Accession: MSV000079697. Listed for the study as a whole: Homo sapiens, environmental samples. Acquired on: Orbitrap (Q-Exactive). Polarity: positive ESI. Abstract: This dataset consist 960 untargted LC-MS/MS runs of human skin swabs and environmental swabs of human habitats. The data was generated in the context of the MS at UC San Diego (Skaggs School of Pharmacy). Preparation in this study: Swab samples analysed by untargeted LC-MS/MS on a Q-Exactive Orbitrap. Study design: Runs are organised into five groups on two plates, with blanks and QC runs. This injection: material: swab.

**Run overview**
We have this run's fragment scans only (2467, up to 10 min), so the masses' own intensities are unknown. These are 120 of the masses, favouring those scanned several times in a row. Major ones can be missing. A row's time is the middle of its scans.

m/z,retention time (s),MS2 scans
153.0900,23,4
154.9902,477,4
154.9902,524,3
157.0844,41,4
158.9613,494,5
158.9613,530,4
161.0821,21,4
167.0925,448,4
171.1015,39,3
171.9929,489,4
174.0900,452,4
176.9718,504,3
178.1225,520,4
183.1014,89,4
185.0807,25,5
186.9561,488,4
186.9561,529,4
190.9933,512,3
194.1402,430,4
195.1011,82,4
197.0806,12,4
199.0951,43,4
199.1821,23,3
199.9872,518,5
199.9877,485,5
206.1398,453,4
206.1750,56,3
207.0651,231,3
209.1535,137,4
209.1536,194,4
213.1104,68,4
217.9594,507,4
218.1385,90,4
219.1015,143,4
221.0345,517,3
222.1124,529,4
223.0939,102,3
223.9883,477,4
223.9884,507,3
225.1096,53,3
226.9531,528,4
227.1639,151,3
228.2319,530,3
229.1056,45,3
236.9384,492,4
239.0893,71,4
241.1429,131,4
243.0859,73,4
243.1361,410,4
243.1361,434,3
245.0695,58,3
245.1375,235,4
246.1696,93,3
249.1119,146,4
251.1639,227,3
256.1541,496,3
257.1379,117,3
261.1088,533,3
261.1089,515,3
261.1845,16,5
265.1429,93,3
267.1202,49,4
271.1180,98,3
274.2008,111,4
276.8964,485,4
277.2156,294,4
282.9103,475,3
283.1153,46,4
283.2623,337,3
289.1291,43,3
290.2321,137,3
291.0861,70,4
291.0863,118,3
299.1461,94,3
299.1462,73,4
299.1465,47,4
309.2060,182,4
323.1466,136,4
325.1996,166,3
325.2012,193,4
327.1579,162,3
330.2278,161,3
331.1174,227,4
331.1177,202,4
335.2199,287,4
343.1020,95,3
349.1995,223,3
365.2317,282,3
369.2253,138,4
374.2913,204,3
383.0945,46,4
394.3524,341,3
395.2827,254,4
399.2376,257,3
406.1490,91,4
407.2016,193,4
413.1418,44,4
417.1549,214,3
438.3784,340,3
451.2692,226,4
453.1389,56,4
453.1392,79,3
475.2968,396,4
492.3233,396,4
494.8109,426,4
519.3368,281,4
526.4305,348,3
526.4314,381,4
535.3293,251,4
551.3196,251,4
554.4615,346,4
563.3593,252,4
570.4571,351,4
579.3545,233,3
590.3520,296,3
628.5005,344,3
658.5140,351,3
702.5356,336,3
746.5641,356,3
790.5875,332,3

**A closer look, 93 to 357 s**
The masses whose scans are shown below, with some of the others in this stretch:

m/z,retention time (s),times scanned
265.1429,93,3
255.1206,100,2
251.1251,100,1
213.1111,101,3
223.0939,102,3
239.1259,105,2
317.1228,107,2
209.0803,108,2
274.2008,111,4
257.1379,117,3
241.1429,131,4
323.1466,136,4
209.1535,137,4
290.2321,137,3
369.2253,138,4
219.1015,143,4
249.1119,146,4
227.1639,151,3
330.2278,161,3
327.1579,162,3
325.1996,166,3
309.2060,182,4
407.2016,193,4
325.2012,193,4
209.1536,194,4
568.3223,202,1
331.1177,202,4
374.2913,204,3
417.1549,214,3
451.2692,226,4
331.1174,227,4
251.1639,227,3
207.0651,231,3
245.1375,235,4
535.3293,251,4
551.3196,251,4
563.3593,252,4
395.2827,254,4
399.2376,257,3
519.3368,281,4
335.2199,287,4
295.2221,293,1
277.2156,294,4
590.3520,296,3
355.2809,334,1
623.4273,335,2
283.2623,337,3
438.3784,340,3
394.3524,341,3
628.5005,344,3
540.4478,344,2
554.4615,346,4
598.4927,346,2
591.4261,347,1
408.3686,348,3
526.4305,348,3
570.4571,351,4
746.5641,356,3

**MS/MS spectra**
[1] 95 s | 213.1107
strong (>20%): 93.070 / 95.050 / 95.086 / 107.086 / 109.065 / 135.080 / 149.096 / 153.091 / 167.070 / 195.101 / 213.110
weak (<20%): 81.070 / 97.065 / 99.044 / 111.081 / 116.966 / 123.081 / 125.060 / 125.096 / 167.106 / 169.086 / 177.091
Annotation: Ion formula probably C9H18NaO4+. This spectrum alone may not be enough to confirm it.
Fragment ions:
213.110 C9H18NaO4+ (precursor)
125.060 C7H9O2+
111.081 C7H11O+
109.065 C7H9O+
107.086 C8H11+
99.044 C5H7O2+
97.065 C6H9O+
95.086 C7H11+
95.050 C6H7O+
93.070 C7H9+
81.070 C6H9+

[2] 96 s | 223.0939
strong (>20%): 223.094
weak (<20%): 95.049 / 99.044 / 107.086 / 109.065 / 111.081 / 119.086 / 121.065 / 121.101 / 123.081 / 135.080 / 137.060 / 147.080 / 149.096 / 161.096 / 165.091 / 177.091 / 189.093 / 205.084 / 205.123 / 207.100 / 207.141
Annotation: Likely formula C10H16O4 ([M+Na]+, ion C10H16NaO4+).
Fragment ions:
223.094 C10H16NaO4+ (precursor)
205.084 C10H14NaO3+
165.091 C10H13O2+
147.080 C10H11O+
137.060 C8H9O2+
121.065 C8H9O+
119.086 C9H11+
111.081 C7H11O+
109.065 C7H9O+
107.086 C8H11+
99.044 C5H7O2+
95.049 C6H7O+

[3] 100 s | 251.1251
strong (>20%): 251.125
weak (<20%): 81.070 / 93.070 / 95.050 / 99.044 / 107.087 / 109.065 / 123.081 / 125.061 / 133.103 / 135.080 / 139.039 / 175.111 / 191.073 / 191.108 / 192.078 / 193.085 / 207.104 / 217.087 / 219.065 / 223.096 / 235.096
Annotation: Likely formula C12H20O4 ([M+Na]+, ion C12H20NaO4+).

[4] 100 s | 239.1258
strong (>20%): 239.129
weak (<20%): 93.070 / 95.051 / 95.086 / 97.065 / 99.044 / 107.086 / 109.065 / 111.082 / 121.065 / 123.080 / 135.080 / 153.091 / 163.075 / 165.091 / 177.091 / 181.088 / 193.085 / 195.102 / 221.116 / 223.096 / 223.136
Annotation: Losses from the precursor: H2O to 221.116, C2H6O to 193.085. Low-mass fragments fit 99.044 C5H7O2+, 97.065 C6H9O+, 95.086 C7H11+.

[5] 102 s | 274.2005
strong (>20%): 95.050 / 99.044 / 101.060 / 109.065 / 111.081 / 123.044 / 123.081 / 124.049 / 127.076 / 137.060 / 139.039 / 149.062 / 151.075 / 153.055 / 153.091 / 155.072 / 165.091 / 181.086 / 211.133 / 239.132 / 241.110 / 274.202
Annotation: Ion formula probably C14H28NO4+. A better scan would help confirm this.

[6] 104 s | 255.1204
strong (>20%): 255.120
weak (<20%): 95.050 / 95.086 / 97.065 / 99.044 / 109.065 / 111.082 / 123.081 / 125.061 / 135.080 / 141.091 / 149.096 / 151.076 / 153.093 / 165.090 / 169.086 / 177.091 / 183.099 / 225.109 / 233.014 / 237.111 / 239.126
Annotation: Ion formula probably C11H20NaO5+. Another ion of the same compound would help confirm this.
Fragment ions:
255.120 C11H20NaO5+ (precursor)
237.111 C11H18NaO4+
225.109 C10H18NaO4+
183.099 C8H16NaO3+
177.091 C11H13O2+
169.086 C9H13O3+
151.076 C9H11O2+
141.091 C8H13O2+
109.065 C7H9O+
99.044 C5H7O2+
97.065 C6H9O+
95.086 C7H11+
95.050 C6H7O+

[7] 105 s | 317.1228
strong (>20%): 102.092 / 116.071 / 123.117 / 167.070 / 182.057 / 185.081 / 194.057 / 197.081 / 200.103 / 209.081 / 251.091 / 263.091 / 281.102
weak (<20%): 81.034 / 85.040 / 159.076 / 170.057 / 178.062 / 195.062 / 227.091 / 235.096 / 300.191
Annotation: Likely formula C14H20O8 ([M+H]+, ion C14H21O8+).
Fragment ions:
281.102 C14H17O6+
263.091 C14H15O5+
251.091 C13H15O5+
235.096 C13H15O4+
227.091 C11H15O5+
209.081 C11H13O4+
197.081 C10H13O4+
194.057 C10H10O4+•
185.081 C9H13O4+
182.057 C9H10O4+•
178.062 C10H10O3+•
170.057 C8H10O4+•
167.070 C9H11O3+
123.117 C9H15+
81.034 C5H5O+

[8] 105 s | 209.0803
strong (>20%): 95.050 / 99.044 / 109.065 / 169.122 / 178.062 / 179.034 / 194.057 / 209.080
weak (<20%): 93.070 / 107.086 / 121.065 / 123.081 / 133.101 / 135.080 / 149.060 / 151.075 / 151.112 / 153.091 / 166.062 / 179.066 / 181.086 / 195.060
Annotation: Likely formula C11H12O4 ([M+H]+, ion C11H13O4+).
Fragment ions:
209.080 C11H13O4+ (precursor)
194.057 C10H10O4+•
181.086 C10H13O3+
179.034 C9H7O4+
178.062 C10H10O3+•
166.062 C9H10O3+•
151.075 C9H11O2+
149.060 C9H9O2+
121.065 C8H9O+
109.065 C7H9O+
107.086 C8H11+
99.044 C5H7O2+
95.050 C6H7O+
93.070 C7H9+
Structure candidates for C11H12O4 [M+H]+, most likely first:
4,6,7-trimethoxy-1-benzofuran, COc1cc(OC)c2ccoc2c1OC 0.21
4,5,7-trimethoxy-2-benzofuran, COc1cc(OC)c2cocc2c1OC 0.04
4,5,6-trimethoxy-1-benzofuran, COc1cc2occc2c(OC)c1OC 0.04
none of these 0.71

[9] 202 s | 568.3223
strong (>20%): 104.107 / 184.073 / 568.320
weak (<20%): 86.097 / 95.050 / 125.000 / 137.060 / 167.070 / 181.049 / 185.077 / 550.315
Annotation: A weak lead: PC 18:1;O2, C26H50NO10P, [M+H]+.
Fragment ions:
568.320 C26H51NO10P+ (precursor)
184.073 C5H15NO4P+
181.049 C9H9O4+
167.070 C9H11O3+
125.000 C2H6O4P+
104.107 C5H14NO+
86.097 C5H12N+

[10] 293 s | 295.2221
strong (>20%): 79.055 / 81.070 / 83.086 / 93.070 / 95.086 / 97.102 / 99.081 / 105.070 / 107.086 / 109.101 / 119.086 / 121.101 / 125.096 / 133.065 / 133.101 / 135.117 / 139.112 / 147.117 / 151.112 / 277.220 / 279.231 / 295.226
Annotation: Low-mass fragments fit 147.117 C11H15+, 135.117 C10H15+, 119.086 C9H11+, 109.101 C8H13+, 107.086 C8H11+, 105.070 C8H9+, 97.102 C7H13+, 95.086 C7H11+, 93.070 C7H9+, 83.086 C6H11+, 81.070 C6H9+, 79.055 C6H7+.

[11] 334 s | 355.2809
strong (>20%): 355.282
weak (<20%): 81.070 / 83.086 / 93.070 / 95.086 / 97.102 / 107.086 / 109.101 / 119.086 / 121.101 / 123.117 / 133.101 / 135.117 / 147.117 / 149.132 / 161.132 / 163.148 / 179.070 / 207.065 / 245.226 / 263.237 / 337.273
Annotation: Ion formula probably C19H40NaO4+. A better scan would help confirm this.
Fragment ions:
355.282 C19H40NaO4+ (precursor)
263.237 C18H31O+
245.226 C18H29+
163.148 C12H19+
161.132 C12H17+
149.132 C11H17+
147.117 C11H15+
135.117 C10H15+
123.117 C9H15+
119.086 C9H11+
109.101 C8H13+
107.086 C8H11+
97.102 C7H13+
95.086 C7H11+
93.070 C7H9+
83.086 C6H11+
81.070 C6H9+

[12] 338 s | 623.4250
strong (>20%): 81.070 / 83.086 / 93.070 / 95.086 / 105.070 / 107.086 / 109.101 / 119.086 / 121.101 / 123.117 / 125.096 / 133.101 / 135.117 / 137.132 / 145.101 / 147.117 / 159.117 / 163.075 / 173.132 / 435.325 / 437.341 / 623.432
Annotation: Low-mass fragments fit 173.132 C13H17+, 159.117 C12H15+, 147.117 C11H15+, 145.101 C11H13+, 137.132 C10H17+, 135.117 C10H15+, 123.117 C9H15+, 119.086 C9H11+, 109.101 C8H13+, 107.086 C8H11+, 105.070 C8H9+, 95.086 C7H11+, 93.070 C7H9+, 83.086 C6H11+, 81.070 C6H9+.

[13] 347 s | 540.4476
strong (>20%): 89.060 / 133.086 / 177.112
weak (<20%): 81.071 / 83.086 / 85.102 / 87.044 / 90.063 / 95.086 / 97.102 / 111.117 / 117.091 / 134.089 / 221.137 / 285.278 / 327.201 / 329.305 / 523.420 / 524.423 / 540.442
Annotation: [M+NH4]+ of C28H58O8; a weak lead is CCCCCCCCCCCCCCOCCOCCOCCOCCOCCOCCOCCO or something close to it. Class: Organooxygen compounds.
Fragment ions:
540.442 C28H62NO8+ (precursor)
523.420 C28H59O8+
327.201 C14H31O8+
285.278 C18H37O2+
117.091 C6H13O2+
97.102 C7H13+
85.102 C6H13+
83.086 C6H11+
81.071 C6H9+

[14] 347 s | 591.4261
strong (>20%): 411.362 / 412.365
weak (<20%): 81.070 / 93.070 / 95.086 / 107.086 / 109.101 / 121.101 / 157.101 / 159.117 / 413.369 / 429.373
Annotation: [M+H]+ of C35H58O7; a weak lead is CCC(CCC(C)C1CCC2C3C(=O)C=C4CC(OC5OC(CO)C(O)C(O)C5O)CCC4(C)C3CCC12C)C(C)C or something close to it.
Fragment ions:
429.373 C29H49O2+
411.362 C29H47O+
109.101 C8H13+
107.086 C8H11+
95.086 C7H11+
81.070 C6H9+

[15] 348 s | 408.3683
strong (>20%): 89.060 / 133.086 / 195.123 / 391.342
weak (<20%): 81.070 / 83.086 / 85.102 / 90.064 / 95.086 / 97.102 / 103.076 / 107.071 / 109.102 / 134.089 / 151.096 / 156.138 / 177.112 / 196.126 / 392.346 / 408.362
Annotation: [M+NH4]+ of C22H46O5; a weak lead is 2-[2-[2-(2-tetradecoxyethoxy)ethoxy]ethoxy]ethanol, CCCCCCCCCCCCCCOCCOCCOCCOCCO or something close to it.
Fragment ions:
391.342 C22H47O5+
195.123 C8H19O5+
151.096 C6H15O4+
107.071 C4H11O3+
103.076 C5H11O2+
97.102 C7H13+
95.086 C7H11+
85.102 C6H13+
83.086 C6H11+
81.070 C6H9+

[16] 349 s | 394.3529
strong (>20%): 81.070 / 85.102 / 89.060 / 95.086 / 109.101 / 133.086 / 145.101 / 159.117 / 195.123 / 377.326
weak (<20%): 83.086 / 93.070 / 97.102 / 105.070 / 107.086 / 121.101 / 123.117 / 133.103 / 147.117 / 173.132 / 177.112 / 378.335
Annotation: Ion formula probably C21H48NO5+. A better scan would help confirm this.
Fragment ions:
377.326 C21H45O5+
195.123 C8H19O5+
173.132 C13H17+
159.117 C12H15+
147.117 C11H15+
145.101 C11H13+
123.117 C9H15+
109.101 C8H13+
107.086 C8H11+
105.070 C8H9+
97.102 C7H13+
95.086 C7H11+
93.070 C7H9+
85.102 C6H13+
83.086 C6H11+
81.070 C6H9+
Structure candidates for C21H44O5 [M+NH4]+, most likely first:
2-[2-[2-(2-tridecoxyethoxy)ethoxy]ethoxy]ethanol, CCCCCCCCCCCCCOCCOCCOCCOCCO 0.15
none of these 0.85

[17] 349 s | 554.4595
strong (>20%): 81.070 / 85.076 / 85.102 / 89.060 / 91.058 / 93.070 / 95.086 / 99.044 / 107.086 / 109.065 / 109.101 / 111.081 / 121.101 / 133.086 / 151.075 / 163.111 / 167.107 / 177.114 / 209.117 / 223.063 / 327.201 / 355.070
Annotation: Ion formula probably C29H64NO8+. A better scan would help confirm this.
Fragment ions:
327.201 C14H31O8+
209.117 C12H17O3+
167.107 C10H15O2+
163.111 C11H15O+
151.075 C9H11O2+
111.081 C7H11O+
109.101 C8H13+
109.065 C7H9O+
107.086 C8H11+
99.044 C5H7O2+
95.086 C7H11+
93.070 C7H9+
85.102 C6H13+
81.070 C6H9+

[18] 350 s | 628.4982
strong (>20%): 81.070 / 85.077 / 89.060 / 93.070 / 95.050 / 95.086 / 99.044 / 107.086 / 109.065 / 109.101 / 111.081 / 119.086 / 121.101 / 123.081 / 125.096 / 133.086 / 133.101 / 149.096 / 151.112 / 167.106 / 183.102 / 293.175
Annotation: Likely formula C32H66O10 ([M+NH4]+, ion C32H70NO10+). A better scan would help confirm this.
Fragment ions:
293.175 C17H25O4+
183.102 C10H15O3+
167.106 C10H15O2+
151.112 C10H15O+
119.086 C9H11+
111.081 C7H11O+
109.101 C8H13+
109.065 C7H9O+
107.086 C8H11+
99.044 C5H7O2+
95.086 C7H11+
95.050 C6H7O+
93.070 C7H9+
89.060 C4H9O2+
81.070 C6H9+
Structure candidates for C32H66O10 [M+NH4]+, most likely first:
CCCCCCCCCCCCCCOCCOCCOCCOCCOCCOCCOCCOCCOCCO 0.40
none of these 0.60

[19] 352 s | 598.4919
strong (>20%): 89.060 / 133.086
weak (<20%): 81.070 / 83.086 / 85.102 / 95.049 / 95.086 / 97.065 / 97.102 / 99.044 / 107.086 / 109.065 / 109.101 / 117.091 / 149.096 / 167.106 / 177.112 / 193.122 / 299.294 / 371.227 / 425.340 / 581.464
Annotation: Ion formula probably C31H68NO9+. A better scan would help confirm this.
Fragment ions:
581.464 C31H65O9+
371.227 C16H35O9+
299.294 C19H39O2+
193.122 C12H17O2+
167.106 C10H15O2+
117.091 C6H13O2+
109.101 C8H13+
109.065 C7H9O+
107.086 C8H11+
99.044 C5H7O2+
97.102 C7H13+
97.065 C6H9O+
95.086 C7H11+
95.049 C6H7O+
85.102 C6H13+
83.086 C6H11+
81.070 C6H9+
Structure candidates for C31H64O9 [M+NH4]+, most likely first:
CCCCCCCCCCCCCCCOCCOCCOCCOCCOCCOCCOCCOCCO 0.21
none of these 0.79

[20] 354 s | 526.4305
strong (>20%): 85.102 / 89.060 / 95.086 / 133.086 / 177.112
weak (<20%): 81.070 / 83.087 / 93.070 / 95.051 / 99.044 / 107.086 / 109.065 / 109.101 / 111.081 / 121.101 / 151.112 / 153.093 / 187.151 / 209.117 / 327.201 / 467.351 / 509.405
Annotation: Likely formula C27H56O8 ([M+NH4]+, ion C27H60NO8+).
Fragment ions:
509.405 C27H57O8+
327.201 C14H31O8+
209.117 C12H17O3+
151.112 C10H15O+
111.081 C7H11O+
109.101 C8H13+
109.065 C7H9O+
107.086 C8H11+
99.044 C5H7O2+
95.086 C7H11+
93.070 C7H9+
85.102 C6H13+
81.070 C6H9+
Structure candidates for C27H56O8 [M+NH4]+, most likely first:
CCCCCCCCCCCCCOCCOCCOCCOCCOCCOCCOCCO 0.23
CC(C)CCCCCCCCCCOCCOCCOCCOCCOCCOCCOCCO 0.08
none of these 0.69

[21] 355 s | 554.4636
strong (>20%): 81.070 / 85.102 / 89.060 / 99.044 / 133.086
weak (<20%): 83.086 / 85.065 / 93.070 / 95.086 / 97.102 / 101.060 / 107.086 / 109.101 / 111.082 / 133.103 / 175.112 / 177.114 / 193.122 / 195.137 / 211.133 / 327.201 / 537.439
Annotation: Likely formula C29H60O8 ([M+NH4]+, ion C29H64NO8+). A better scan would help confirm this.
Fragment ions:
327.201 C14H31O8+
211.133 C12H19O3+
195.137 C12H19O2+
193.122 C12H17O2+
175.112 C12H15O+
109.101 C8H13+
107.086 C8H11+
101.060 C5H9O2+
99.044 C5H7O2+
97.102 C7H13+
95.086 C7H11+
93.070 C7H9+
85.102 C6H13+
85.065 C5H9O+
83.086 C6H11+
81.070 C6H9+

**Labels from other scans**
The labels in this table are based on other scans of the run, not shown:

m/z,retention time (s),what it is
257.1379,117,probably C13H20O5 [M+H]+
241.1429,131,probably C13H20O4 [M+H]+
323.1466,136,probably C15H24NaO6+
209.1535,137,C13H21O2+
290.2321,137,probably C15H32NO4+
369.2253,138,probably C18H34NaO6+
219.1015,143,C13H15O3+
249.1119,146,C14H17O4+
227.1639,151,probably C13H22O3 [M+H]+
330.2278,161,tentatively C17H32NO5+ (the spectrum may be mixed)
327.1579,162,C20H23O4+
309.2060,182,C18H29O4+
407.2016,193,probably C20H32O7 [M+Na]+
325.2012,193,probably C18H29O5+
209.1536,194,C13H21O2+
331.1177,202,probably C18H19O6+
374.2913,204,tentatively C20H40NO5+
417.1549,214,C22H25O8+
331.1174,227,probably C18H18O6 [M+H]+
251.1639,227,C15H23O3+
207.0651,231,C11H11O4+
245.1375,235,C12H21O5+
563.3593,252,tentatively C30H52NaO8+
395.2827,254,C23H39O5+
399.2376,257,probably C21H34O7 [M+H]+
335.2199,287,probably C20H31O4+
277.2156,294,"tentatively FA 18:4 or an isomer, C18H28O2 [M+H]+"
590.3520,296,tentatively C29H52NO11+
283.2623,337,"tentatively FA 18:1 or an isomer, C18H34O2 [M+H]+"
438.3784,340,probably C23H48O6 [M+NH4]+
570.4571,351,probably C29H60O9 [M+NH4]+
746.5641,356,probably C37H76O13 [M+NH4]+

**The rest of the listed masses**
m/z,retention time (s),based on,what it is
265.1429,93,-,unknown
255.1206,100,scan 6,tentatively C11H20NaO5+
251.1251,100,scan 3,probably C12H20O4 [M+Na]+
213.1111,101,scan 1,tentatively C9H18NaO4+
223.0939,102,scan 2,probably C10H16O4 [M+Na]+
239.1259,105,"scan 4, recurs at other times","unknown (perhaps background, or a peak's tail)"
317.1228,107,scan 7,probably C14H20O8 [M+H]+
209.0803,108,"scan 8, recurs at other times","probably C11H12O4 [M+H]+ (perhaps background, or a peak's tail)"
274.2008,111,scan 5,tentatively C14H28NO4+
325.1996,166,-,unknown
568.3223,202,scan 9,"tentatively PC 18:1;O2, C26H50NO10P [M+H]+"
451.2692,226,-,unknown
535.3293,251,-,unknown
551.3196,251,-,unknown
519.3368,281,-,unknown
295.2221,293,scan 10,unknown
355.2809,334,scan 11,tentatively C19H40NaO4+
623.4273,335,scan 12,unknown
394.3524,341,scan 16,tentatively C21H48NO5+
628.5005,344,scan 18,"probably C32H66O10 [M+NH4]+, in a PEG-type series, so probably a contaminant"
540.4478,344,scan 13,"tentatively CCCCCCCCCCCCCCOCCOCCOCCOCCOCCOCCOCCO or an isomer, C28H58O8 [M+NH4]+, usually a lab contaminant"
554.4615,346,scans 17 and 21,probably C29H60O8 [M+NH4]+
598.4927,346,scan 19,tentatively C31H68NO9+
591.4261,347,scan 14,"tentatively CCC(CCC(C)C1CCC2C3C(=O)C=C4CC(OC5OC(CO)C(O)C(O)C5O)CCC4(C)C3CCC12C)C(C)C or an isomer, C35H58O7 [M+H]+"
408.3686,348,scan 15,"tentatively 2-[2-[2-(2-tetradecoxyethoxy)ethoxy]ethoxy]ethanol or an isomer, C22H46O5 [M+NH4]+, usually a lab contaminant"
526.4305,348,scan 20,probably C27H56O8 [M+NH4]+